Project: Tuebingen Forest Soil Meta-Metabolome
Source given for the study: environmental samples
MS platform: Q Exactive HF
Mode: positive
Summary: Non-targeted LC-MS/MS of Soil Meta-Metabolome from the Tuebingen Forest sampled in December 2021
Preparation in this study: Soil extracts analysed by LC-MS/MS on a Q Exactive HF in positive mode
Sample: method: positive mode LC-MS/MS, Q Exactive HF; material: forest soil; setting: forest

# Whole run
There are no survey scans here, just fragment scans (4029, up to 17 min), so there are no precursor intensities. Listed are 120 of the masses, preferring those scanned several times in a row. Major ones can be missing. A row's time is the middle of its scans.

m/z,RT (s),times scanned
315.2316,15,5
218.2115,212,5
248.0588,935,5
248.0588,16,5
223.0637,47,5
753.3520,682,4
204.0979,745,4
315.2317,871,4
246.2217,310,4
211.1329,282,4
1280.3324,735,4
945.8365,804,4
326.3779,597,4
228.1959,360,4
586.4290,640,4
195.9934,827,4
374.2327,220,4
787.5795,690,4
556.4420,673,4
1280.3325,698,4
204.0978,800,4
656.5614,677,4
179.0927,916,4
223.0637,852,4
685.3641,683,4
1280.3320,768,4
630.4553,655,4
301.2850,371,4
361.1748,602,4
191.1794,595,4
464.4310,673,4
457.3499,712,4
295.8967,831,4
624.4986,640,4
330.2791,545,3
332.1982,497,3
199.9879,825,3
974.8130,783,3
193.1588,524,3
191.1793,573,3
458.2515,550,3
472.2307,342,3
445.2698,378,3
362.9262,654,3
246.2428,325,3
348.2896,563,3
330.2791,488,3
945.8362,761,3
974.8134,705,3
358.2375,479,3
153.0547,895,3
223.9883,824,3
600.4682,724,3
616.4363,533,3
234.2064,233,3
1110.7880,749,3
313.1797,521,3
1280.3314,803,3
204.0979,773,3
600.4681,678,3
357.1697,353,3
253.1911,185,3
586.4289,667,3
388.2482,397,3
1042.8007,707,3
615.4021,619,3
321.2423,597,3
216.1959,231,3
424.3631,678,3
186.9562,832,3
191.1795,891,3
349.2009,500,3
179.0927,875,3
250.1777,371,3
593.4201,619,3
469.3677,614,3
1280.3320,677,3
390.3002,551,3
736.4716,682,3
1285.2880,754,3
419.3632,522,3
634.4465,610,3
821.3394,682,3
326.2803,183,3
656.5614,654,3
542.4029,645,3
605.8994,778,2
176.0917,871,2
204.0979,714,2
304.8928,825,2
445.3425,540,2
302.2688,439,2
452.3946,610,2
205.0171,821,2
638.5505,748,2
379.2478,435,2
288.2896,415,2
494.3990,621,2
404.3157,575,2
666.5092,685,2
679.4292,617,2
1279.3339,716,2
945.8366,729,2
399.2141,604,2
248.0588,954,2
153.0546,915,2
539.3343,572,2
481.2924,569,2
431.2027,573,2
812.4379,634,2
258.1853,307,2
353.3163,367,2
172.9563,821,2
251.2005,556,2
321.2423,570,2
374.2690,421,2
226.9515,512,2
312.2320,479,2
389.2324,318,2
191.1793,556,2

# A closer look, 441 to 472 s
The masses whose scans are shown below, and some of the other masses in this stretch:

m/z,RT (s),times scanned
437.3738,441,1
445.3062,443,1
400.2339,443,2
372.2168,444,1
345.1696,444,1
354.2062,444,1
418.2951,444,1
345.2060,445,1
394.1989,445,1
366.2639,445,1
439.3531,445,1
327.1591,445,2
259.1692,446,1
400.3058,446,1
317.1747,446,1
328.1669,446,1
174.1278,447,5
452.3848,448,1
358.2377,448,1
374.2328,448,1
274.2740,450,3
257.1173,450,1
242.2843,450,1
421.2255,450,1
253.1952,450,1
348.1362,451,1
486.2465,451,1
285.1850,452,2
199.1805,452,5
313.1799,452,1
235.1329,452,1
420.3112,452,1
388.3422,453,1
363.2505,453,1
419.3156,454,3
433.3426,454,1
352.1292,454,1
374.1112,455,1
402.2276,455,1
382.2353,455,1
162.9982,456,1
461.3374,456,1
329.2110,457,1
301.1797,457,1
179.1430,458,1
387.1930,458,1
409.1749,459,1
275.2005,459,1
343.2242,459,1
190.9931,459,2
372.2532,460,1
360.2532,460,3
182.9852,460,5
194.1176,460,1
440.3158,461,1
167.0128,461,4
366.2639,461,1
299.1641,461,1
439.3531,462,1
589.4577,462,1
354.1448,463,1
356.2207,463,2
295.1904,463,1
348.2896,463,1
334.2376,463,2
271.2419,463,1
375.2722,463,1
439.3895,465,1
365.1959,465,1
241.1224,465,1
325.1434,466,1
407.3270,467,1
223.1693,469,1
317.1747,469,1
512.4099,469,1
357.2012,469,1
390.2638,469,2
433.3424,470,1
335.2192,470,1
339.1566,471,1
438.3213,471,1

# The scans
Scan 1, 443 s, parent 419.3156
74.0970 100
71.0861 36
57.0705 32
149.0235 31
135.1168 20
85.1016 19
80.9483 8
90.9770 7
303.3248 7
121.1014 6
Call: Likely formula C26H42O4 ([M+H]+, ion C26H43O4+). Class: Benzene and substituted derivatives.
Fragment ions: 57.0705 = C4H9+ | 71.0861 = C5H11+ | 85.1016 = C6H13+ | 135.1168 = C10H15+ | 149.0235 = C8H5O3+

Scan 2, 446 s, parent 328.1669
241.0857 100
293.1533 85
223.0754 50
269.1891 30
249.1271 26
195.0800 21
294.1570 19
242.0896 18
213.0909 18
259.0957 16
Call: Unknown.

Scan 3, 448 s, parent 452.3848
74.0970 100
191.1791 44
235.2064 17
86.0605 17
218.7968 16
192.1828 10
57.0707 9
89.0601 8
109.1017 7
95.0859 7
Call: Small ions: 109.1017 C8H13+, 95.0859 C7H11+, 89.0601 C4H9O2+, 86.0605 C4H8NO+, 74.0970 C4H12N+.

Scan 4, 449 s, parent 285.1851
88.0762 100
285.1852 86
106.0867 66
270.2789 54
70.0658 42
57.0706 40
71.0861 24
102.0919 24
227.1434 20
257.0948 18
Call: Small ions: 106.0867 C4H12NO2+, 71.0861 C5H11+.

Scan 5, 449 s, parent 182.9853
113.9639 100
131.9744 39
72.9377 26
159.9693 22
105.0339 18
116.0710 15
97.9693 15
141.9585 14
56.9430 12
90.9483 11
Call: Reads as inorganic or metal-containing ion.

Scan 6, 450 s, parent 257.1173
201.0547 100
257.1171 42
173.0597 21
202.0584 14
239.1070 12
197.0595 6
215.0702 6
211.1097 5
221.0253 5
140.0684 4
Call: Likely formula C16H16O3 ([M+H]+, ion C16H17O3+).
Fragment ions: 173.0597 = C11H9O2+ (C5H8O lost) | 197.0595 = C13H9O2+ (C3H8O lost) | 201.0547 = C12H9O3+ (C4H8 lost) | 215.0702 = C13H11O3+ (C3H6 lost) | 239.1070 = C16H15O2+ (H2O lost) | 257.1171 = precursor
Candidates for C16H16O3 [M+H]+, with the chance of each: 2,2,9-trimethyl-3,4-dihydrobenzo[h]chromene-5,6-dione, Cc1ccc2c(c1)C1=C(CCC(C)(C)O1)C(=O)C2=O, p=0.14 | 2,2,8-trimethyl-3,4-dihydrobenzo[h]chromene-5,6-dione, Cc1ccc2c(c1)C(=O)C(=O)C1=C2OC(C)(C)CC1, p=0.09 | COC1=C(CC=C(C)C)C(=O)c2ccccc2C1=O, p=0.07 | 3-methoxy-4-(3-methylbut-2-enyl)naphthalene-1,2-dione, COC1=C(CC=C(C)C)c2ccccc2C(=O)C1=O, p=0.06 | other, p=0.64

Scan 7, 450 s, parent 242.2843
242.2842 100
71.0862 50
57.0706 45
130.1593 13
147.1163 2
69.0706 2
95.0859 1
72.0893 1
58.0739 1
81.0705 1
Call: Ion formula C16H36N+; adduct and structure open. Class: Organonitrogen compounds.
Fragment ions: 57.0706 = C4H9+ (C12H27N lost) | 71.0862 = C5H11+ (C11H25N lost) | 130.1593 = C8H20N+ (C8H16 lost) | 242.2842 = precursor

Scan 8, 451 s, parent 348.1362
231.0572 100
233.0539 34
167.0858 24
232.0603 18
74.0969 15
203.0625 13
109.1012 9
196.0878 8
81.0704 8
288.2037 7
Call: Tentative composition C19H23ClNO3+.
Fragment ions: 74.0969 = C4H12N+ | 81.0704 = C6H9+ | 109.1012 = C8H13+ | 167.0858 = C13H11+ (C6H12ClNO3 lost) | 203.0625 = C13H12Cl+ (C6H11NO3 lost) | 231.0572 = C14H12ClO+ (C5H11NO2 lost)

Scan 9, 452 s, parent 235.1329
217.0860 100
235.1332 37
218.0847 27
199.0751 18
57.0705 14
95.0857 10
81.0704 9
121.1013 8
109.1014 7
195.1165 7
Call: Tentative composition C14H19O3+. Much of the strong signal is not assigned to this ion.

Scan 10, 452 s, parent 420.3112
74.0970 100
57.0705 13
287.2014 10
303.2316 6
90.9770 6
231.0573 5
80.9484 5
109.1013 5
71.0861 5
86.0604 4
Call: Ion formula C25H42NO4+; adduct and structure open.
Fragment ions: 57.0705 = C4H9+ | 71.0861 = C5H11+ | 74.0970 = C4H12N+ | 86.0604 = C4H8NO+ | 109.1013 = C8H13+ | 287.2014 = C19H27O2+ (C6H15NO2 lost) | 303.2316 = C20H31O2+ (C5H11NO2 lost)

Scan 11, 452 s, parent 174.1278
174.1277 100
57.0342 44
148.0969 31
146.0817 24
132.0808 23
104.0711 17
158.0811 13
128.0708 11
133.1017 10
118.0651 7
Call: Tentative composition C12H16N+.

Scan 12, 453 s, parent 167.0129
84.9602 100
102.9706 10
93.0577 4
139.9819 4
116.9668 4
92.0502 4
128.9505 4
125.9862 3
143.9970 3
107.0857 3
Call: Reads as inorganic or metal-containing ion.

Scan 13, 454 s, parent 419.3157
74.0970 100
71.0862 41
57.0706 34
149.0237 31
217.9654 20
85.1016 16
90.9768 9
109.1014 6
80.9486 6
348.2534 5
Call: Likely formula C26H42O4 ([M+H]+, ion C26H43O4+). Class: Benzene and substituted derivatives.
Fragment ions: 57.0706 = C4H9+ | 71.0862 = C5H11+ | 85.1016 = C6H13+ | 109.1014 = C8H13+ | 149.0237 = C8H5O3+

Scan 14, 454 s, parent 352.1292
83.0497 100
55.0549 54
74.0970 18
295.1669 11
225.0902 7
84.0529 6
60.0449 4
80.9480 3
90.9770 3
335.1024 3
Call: Small ions: 83.0497 C5H7O+, 74.0970 C4H12N+.

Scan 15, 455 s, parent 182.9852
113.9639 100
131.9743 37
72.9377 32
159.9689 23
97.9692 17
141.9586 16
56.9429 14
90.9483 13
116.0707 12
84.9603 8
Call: Reads as inorganic or metal-containing ion.

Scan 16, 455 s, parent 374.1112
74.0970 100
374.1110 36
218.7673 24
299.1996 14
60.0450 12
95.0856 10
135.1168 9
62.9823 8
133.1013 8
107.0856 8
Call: Ranked ion formulas (unconfirmed): C20H25BrNO+ 0.28. Small ions: 135.1168 C10H15+, 107.0856 C8H11+, 95.0856 C7H11+, 74.0970 C4H12N+, 60.0450 C2H6NO+.

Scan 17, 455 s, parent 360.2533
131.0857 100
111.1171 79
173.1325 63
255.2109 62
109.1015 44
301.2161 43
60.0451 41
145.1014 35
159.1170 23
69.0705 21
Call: Ion formula C22H34NO3+; adduct and structure open.
Fragment ions: 60.0451 = C2H6NO+ | 69.0705 = C5H9+ | 109.1015 = C8H13+ | 111.1171 = C8H15+ | 131.0857 = C10H11+ | 145.1014 = C11H13+ | 159.1170 = C12H15+ | 173.1325 = C13H17+ (C9H17NO3 lost) | 255.2109 = C19H27+ (C3H7NO3 lost) | 301.2161 = C20H29O2+ (C2H5NO lost)
Candidates for C22H30O3 [M+NH4]+, with the chance of each: CC(=O)OC(=O)C1(C)CCCC2(C)c3ccc(C(C)C)cc3CCC12 (in silico), p=0.10 | other, p=0.90

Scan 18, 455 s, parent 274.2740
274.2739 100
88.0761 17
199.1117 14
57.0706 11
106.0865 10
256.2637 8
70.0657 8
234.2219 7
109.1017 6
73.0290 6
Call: Ion formula C16H36NO2+; adduct and structure open. Class: Fatty Acyls.
Fragment ions: 57.0706 = C4H9+ | 73.0290 = C3H5O2+ | 109.1017 = C8H13+ | 256.2637 = C16H34NO+ (H2O lost) | 274.2739 = precursor

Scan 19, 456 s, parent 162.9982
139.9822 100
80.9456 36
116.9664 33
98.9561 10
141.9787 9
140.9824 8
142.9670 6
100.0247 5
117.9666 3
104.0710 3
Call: Reads as inorganic or metal-containing ion.

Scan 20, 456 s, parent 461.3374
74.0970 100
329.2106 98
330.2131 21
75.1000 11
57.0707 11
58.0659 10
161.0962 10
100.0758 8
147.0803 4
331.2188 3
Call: Tentative composition C27H45N2O4+.
Fragment ions: 57.0707 = C4H9+ | 58.0659 = C3H8N+ | 74.0970 = C4H12N+ | 100.0758 = C5H10NO+ | 161.0962 = C11H13O+

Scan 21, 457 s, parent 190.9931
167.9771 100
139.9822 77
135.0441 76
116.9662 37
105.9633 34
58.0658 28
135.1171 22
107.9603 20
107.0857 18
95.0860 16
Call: Reads as inorganic or metal-containing ion.

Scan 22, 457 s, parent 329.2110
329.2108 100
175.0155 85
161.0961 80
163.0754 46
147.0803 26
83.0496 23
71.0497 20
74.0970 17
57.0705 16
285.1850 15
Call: Tentative composition C21H29O3+.
Fragment ions: 57.0705 = C4H9+ | 71.0497 = C4H7O+ | 83.0496 = C5H7O+ | 147.0803 = C10H11O+ (C11H18O2 lost) | 161.0961 = C11H13O+ (C10H16O2 lost) | 163.0754 = C10H11O2+ (C11H18O lost) | 285.1850 = C19H25O2+ (C2H4O lost) | 329.2108 = precursor
Candidates for C21H28O3 [M+H]+, with the chance of each: 11-Ketoprogesterone, CC(=O)C1CCC2C3CCC4=CC(=O)CCC4(C)C3C(=O)CC12C, p=0.21 | Segesterone, C=C1CC2C3CCC4=CC(=O)CCC4C3CCC2(C)C1(O)C(C)=O, p=0.07 | CC(C)=CC1C(C(=O)OC2CC(=O)C(C3C=CCC3)=C2C)C1(C)C, p=0.06 | other, p=0.66

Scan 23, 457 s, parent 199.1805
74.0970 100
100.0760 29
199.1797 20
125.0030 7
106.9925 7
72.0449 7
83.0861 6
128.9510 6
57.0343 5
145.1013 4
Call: Likely formula C11H22N2O ([M+H]+, ion C11H23N2O+). Class: Organic carbonic acids and derivatives.
Fragment ions: 57.0343 = C3H5O+ (C8H18N2 lost) | 72.0449 = C3H6NO+ (C8H17N lost) | 74.0970 = C4H12N+ (C7H11NO lost) | 83.0861 = C6H11+ (C5H12N2O lost) | 100.0760 = C5H10NO+ (C6H13N lost) | 199.1797 = precursor
Candidates for C11H22N2O [M+H]+, with the chance of each: 3-cyclohexyl-1,1-diethylurea, CCN(CC)C(=O)NC1CCCCC1, p=0.45 | other, p=0.55

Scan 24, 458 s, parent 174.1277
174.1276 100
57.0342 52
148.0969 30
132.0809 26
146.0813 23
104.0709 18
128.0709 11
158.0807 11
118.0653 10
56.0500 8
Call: Tentative composition C12H16N+.

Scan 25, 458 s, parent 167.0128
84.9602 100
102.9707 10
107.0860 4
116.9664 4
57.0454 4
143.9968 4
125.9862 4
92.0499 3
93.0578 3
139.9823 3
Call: Reads as inorganic or metal-containing ion.

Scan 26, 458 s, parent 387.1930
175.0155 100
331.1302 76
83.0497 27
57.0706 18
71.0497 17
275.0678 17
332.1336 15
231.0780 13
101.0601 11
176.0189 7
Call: Ion formula C21H32KO4+; adduct and structure open. Another ion of the same compound would help confirm this.
Fragment ions: 57.0706 = C4H9+ | 71.0497 = C4H7O+ | 83.0497 = C5H7O+ | 101.0601 = C5H9O2+ | 175.0155 = C8H8KO2+ | 231.0780 = C12H16KO2+ (C9H16O2 lost) | 275.0678 = C13H16KO4+ (C8H16 lost)

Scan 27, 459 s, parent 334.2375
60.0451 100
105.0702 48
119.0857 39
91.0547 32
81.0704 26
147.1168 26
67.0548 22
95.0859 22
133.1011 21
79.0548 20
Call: Ion formula C20H32NO3+; adduct and structure open.
Fragment ions: 60.0451 = C2H6NO+ | 67.0548 = C5H7+ | 79.0548 = C6H7+ | 81.0704 = C6H9+ | 91.0547 = C7H7+ | 95.0859 = C7H11+ | 105.0702 = C8H9+ | 119.0857 = C9H11+ | 147.1168 = C11H15+ (C9H17NO3 lost)

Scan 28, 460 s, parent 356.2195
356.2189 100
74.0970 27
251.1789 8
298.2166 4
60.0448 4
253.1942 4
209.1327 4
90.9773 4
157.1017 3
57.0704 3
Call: Ion formula C20H31NNaO3+; adduct and structure open. Another ion of the same compound would help confirm this.
Fragment ions: 57.0704 = C4H9+ | 60.0448 = C2H6NO+ | 74.0970 = C4H12N+ | 157.1017 = C12H13+ (C8H18NNaO3 lost) | 298.2166 = C20H28NO+ | 356.2189 = precursor

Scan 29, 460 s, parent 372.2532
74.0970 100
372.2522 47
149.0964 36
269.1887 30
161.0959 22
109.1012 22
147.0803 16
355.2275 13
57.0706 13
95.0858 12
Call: Likely formula C23H33NO3 ([M+H]+, ion C23H34NO3+).
Fragment ions: 57.0706 = C4H9+ | 74.0970 = C4H12N+ | 95.0858 = C7H11+ | 109.1012 = C8H13+ | 147.0803 = C10H11O+ | 149.0964 = C10H13O+ | 161.0959 = C11H13O+ | 355.2275 = C23H31O3+ (NH3 lost) | 372.2522 = precursor

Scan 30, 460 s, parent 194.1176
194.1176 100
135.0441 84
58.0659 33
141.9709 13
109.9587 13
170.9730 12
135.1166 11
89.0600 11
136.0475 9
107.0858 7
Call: Ion formula C11H16NO2+; adduct and structure open.
Fragment ions: 58.0659 = C3H8N+ (C8H8O2 lost) | 107.0858 = C8H11+ (C3H5NO2 lost) | 135.0441 = C8H7O2+ (C3H9N lost) | 135.1166 = C10H15+ (CHNO2 lost) | 194.1176 = precursor

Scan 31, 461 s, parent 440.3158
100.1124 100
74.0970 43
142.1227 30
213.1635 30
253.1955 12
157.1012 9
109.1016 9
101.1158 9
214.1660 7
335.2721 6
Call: Tentative composition C28H42NO3+.
Fragment ions: 74.0970 = C4H12N+ | 100.1124 = C6H14N+ | 109.1016 = C8H13+ | 142.1227 = C8H16NO+ | 157.1012 = C12H13+ | 213.1635 = C16H21+ | 253.1955 = C19H25+ (C9H17NO3 lost)

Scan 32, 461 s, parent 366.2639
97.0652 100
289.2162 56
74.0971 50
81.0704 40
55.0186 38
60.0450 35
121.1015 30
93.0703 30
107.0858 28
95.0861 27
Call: Ion formula C21H36NO4+; adduct and structure open.
Fragment ions: 55.0186 = C3H3O+ | 60.0450 = C2H6NO+ | 74.0971 = C4H12N+ | 81.0704 = C6H9+ | 93.0703 = C7H9+ | 95.0861 = C7H11+ | 97.0652 = C6H9O+ | 107.0858 = C8H11+ | 289.2162 = C19H29O2+ (C2H7NO2 lost)

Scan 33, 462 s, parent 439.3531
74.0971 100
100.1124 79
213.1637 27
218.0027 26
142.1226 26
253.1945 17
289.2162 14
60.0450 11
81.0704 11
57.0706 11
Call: Ranked ion formulas (unconfirmed): C25H47N2O4+ 0.66. The first would be C25H46N2O4 as [M+H]+. Under C25H47N2O4+: fragments: 213.1637 C16H21+, 142.1226 C8H16NO+, 100.1124 C6H14N+, 81.0704 C6H9+, 74.0971 C4H12N+, 60.0450 C2H6NO+, 57.0706 C4H9+.

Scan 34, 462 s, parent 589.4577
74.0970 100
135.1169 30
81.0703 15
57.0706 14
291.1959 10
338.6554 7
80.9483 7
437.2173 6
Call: Tentative composition C35H61N2O5+. Another ion of the same compound would help confirm this.
Fragment ions: 57.0706 = C4H9+ | 74.0970 = C4H12N+ | 81.0703 = C6H9+ | 135.1169 = C10H15+ | 291.1959 = C18H27O3+

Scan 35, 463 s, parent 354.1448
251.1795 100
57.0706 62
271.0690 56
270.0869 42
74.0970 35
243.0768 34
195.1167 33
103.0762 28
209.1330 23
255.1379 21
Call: Small ions: 74.0970 C4H12N+.

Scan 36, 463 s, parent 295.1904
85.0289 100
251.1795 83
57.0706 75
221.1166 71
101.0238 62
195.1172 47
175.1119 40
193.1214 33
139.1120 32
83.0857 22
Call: Ion formula C17H27O4+; adduct and structure open.
Fragment ions: 57.0706 = C4H9+ | 83.0857 = C6H11+ | 85.0289 = C4H5O2+ | 101.0238 = C4H5O3+ (C13H22O lost) | 139.1120 = C9H15O+ (C8H12O3 lost) | 175.1119 = C12H15O+ (C5H12O3 lost) | 195.1172 = C15H15+

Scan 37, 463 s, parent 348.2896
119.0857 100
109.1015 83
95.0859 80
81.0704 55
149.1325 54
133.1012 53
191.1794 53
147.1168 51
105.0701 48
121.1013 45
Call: Ion formula C22H38NO2+; adduct and structure open.
Fragment ions: 81.0704 = C6H9+ | 95.0859 = C7H11+ | 105.0701 = C8H9+ | 109.1015 = C8H13+ | 119.0857 = C9H11+ | 147.1168 = C11H15+ | 149.1325 = C11H17+ (C11H21NO2 lost) | 191.1794 = C14H23+ (C8H15NO2 lost)

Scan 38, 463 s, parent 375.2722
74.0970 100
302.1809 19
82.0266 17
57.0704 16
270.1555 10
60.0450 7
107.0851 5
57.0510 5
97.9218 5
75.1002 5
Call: Ion formula C23H36NO3+; adduct and structure open. What was isolated is the M+1 isotope of that ion.

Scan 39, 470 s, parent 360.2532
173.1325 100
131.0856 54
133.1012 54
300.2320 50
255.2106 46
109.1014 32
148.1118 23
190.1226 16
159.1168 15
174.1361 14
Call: Likely formula C22H33NO3 ([M+H]+, ion C22H34NO3+). Class: Prenol lipids.
Fragment ions: 109.1014 = C8H13+ | 131.0856 = C10H11+ | 148.1118 = C10H14N+ | 159.1168 = C12H15+ | 173.1325 = C13H17+ (C9H17NO3 lost) | 190.1226 = C12H16NO+ (C10H18O2 lost) | 255.2106 = C19H27+ (C3H7NO3 lost) | 300.2320 = C20H30NO+ (C2H4O2 lost)

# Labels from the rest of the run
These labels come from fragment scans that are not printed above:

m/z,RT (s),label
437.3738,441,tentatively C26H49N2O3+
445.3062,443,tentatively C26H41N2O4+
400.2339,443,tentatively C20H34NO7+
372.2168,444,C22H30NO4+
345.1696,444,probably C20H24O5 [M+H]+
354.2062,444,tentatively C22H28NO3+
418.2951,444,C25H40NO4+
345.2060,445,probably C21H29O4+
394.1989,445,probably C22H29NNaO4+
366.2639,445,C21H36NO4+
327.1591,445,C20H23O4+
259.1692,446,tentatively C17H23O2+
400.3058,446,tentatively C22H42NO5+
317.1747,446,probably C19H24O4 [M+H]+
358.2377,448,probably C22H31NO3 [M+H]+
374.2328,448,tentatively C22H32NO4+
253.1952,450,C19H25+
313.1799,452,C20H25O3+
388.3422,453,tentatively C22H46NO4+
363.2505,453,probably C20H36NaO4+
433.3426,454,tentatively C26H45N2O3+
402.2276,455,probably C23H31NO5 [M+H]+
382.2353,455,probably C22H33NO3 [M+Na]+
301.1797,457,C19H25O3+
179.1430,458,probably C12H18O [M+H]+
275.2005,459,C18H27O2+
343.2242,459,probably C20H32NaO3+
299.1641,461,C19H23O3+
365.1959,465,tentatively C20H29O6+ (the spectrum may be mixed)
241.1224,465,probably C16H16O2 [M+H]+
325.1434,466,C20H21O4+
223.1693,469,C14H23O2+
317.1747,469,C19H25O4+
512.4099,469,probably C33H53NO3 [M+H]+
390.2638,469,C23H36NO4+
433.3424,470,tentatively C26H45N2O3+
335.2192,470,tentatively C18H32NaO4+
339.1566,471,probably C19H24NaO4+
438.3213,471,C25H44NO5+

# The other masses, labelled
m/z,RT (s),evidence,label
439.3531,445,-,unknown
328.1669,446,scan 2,unknown
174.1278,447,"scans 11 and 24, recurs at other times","tentatively C12H16N+ (perhaps background, or a peak's tail)"
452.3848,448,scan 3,unknown
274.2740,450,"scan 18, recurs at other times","C16H36NO2+ (perhaps background, or a peak's tail)"
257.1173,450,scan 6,probably C16H16O3 [M+H]+
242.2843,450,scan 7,C16H36N+
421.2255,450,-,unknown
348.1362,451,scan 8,tentatively C19H23ClNO3+
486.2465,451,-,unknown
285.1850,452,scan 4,unknown
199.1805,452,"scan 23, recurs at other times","probably C11H22N2O [M+H]+ (perhaps background, or a peak's tail)"
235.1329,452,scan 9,tentatively C14H19O3+ (the spectrum may be mixed)
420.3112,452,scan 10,C25H42NO4+
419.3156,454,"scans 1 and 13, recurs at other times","probably C26H42O4 [M+H]+ (perhaps background, or a peak's tail)"
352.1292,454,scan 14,unknown
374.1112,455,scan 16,unknown
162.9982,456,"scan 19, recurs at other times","probably an inorganic or metal-containing ion (perhaps background, or a peak's tail)"
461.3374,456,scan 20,tentatively C27H45N2O4+
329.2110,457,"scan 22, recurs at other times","tentatively C21H29O3+ (perhaps background, or a peak's tail)"
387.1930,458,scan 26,probably C21H32KO4+
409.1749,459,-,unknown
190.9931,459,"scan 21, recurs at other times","probably an inorganic or metal-containing ion (perhaps background, or a peak's tail)"
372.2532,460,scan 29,probably C23H33NO3 [M+H]+
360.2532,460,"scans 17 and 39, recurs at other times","probably C22H33NO3 [M+H]+ (perhaps background, or a peak's tail)"
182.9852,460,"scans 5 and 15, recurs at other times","probably an inorganic or metal-containing ion (perhaps background, or a peak's tail)"
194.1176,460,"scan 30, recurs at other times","C11H16NO2+ (perhaps background, or a peak's tail)"
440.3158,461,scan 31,tentatively C28H42NO3+
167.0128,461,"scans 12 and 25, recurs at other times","probably an inorganic or metal-containing ion (perhaps background, or a peak's tail)"
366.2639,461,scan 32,C21H36NO4+
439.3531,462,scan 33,unknown
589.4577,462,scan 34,tentatively C35H61N2O5+
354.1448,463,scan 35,unknown
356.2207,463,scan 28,probably C20H31NNaO3+
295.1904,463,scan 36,C17H27O4+
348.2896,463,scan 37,C22H38NO2+
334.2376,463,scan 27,C20H32NO3+
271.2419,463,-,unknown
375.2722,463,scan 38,perhaps an isotope peak of C23H36NO3+
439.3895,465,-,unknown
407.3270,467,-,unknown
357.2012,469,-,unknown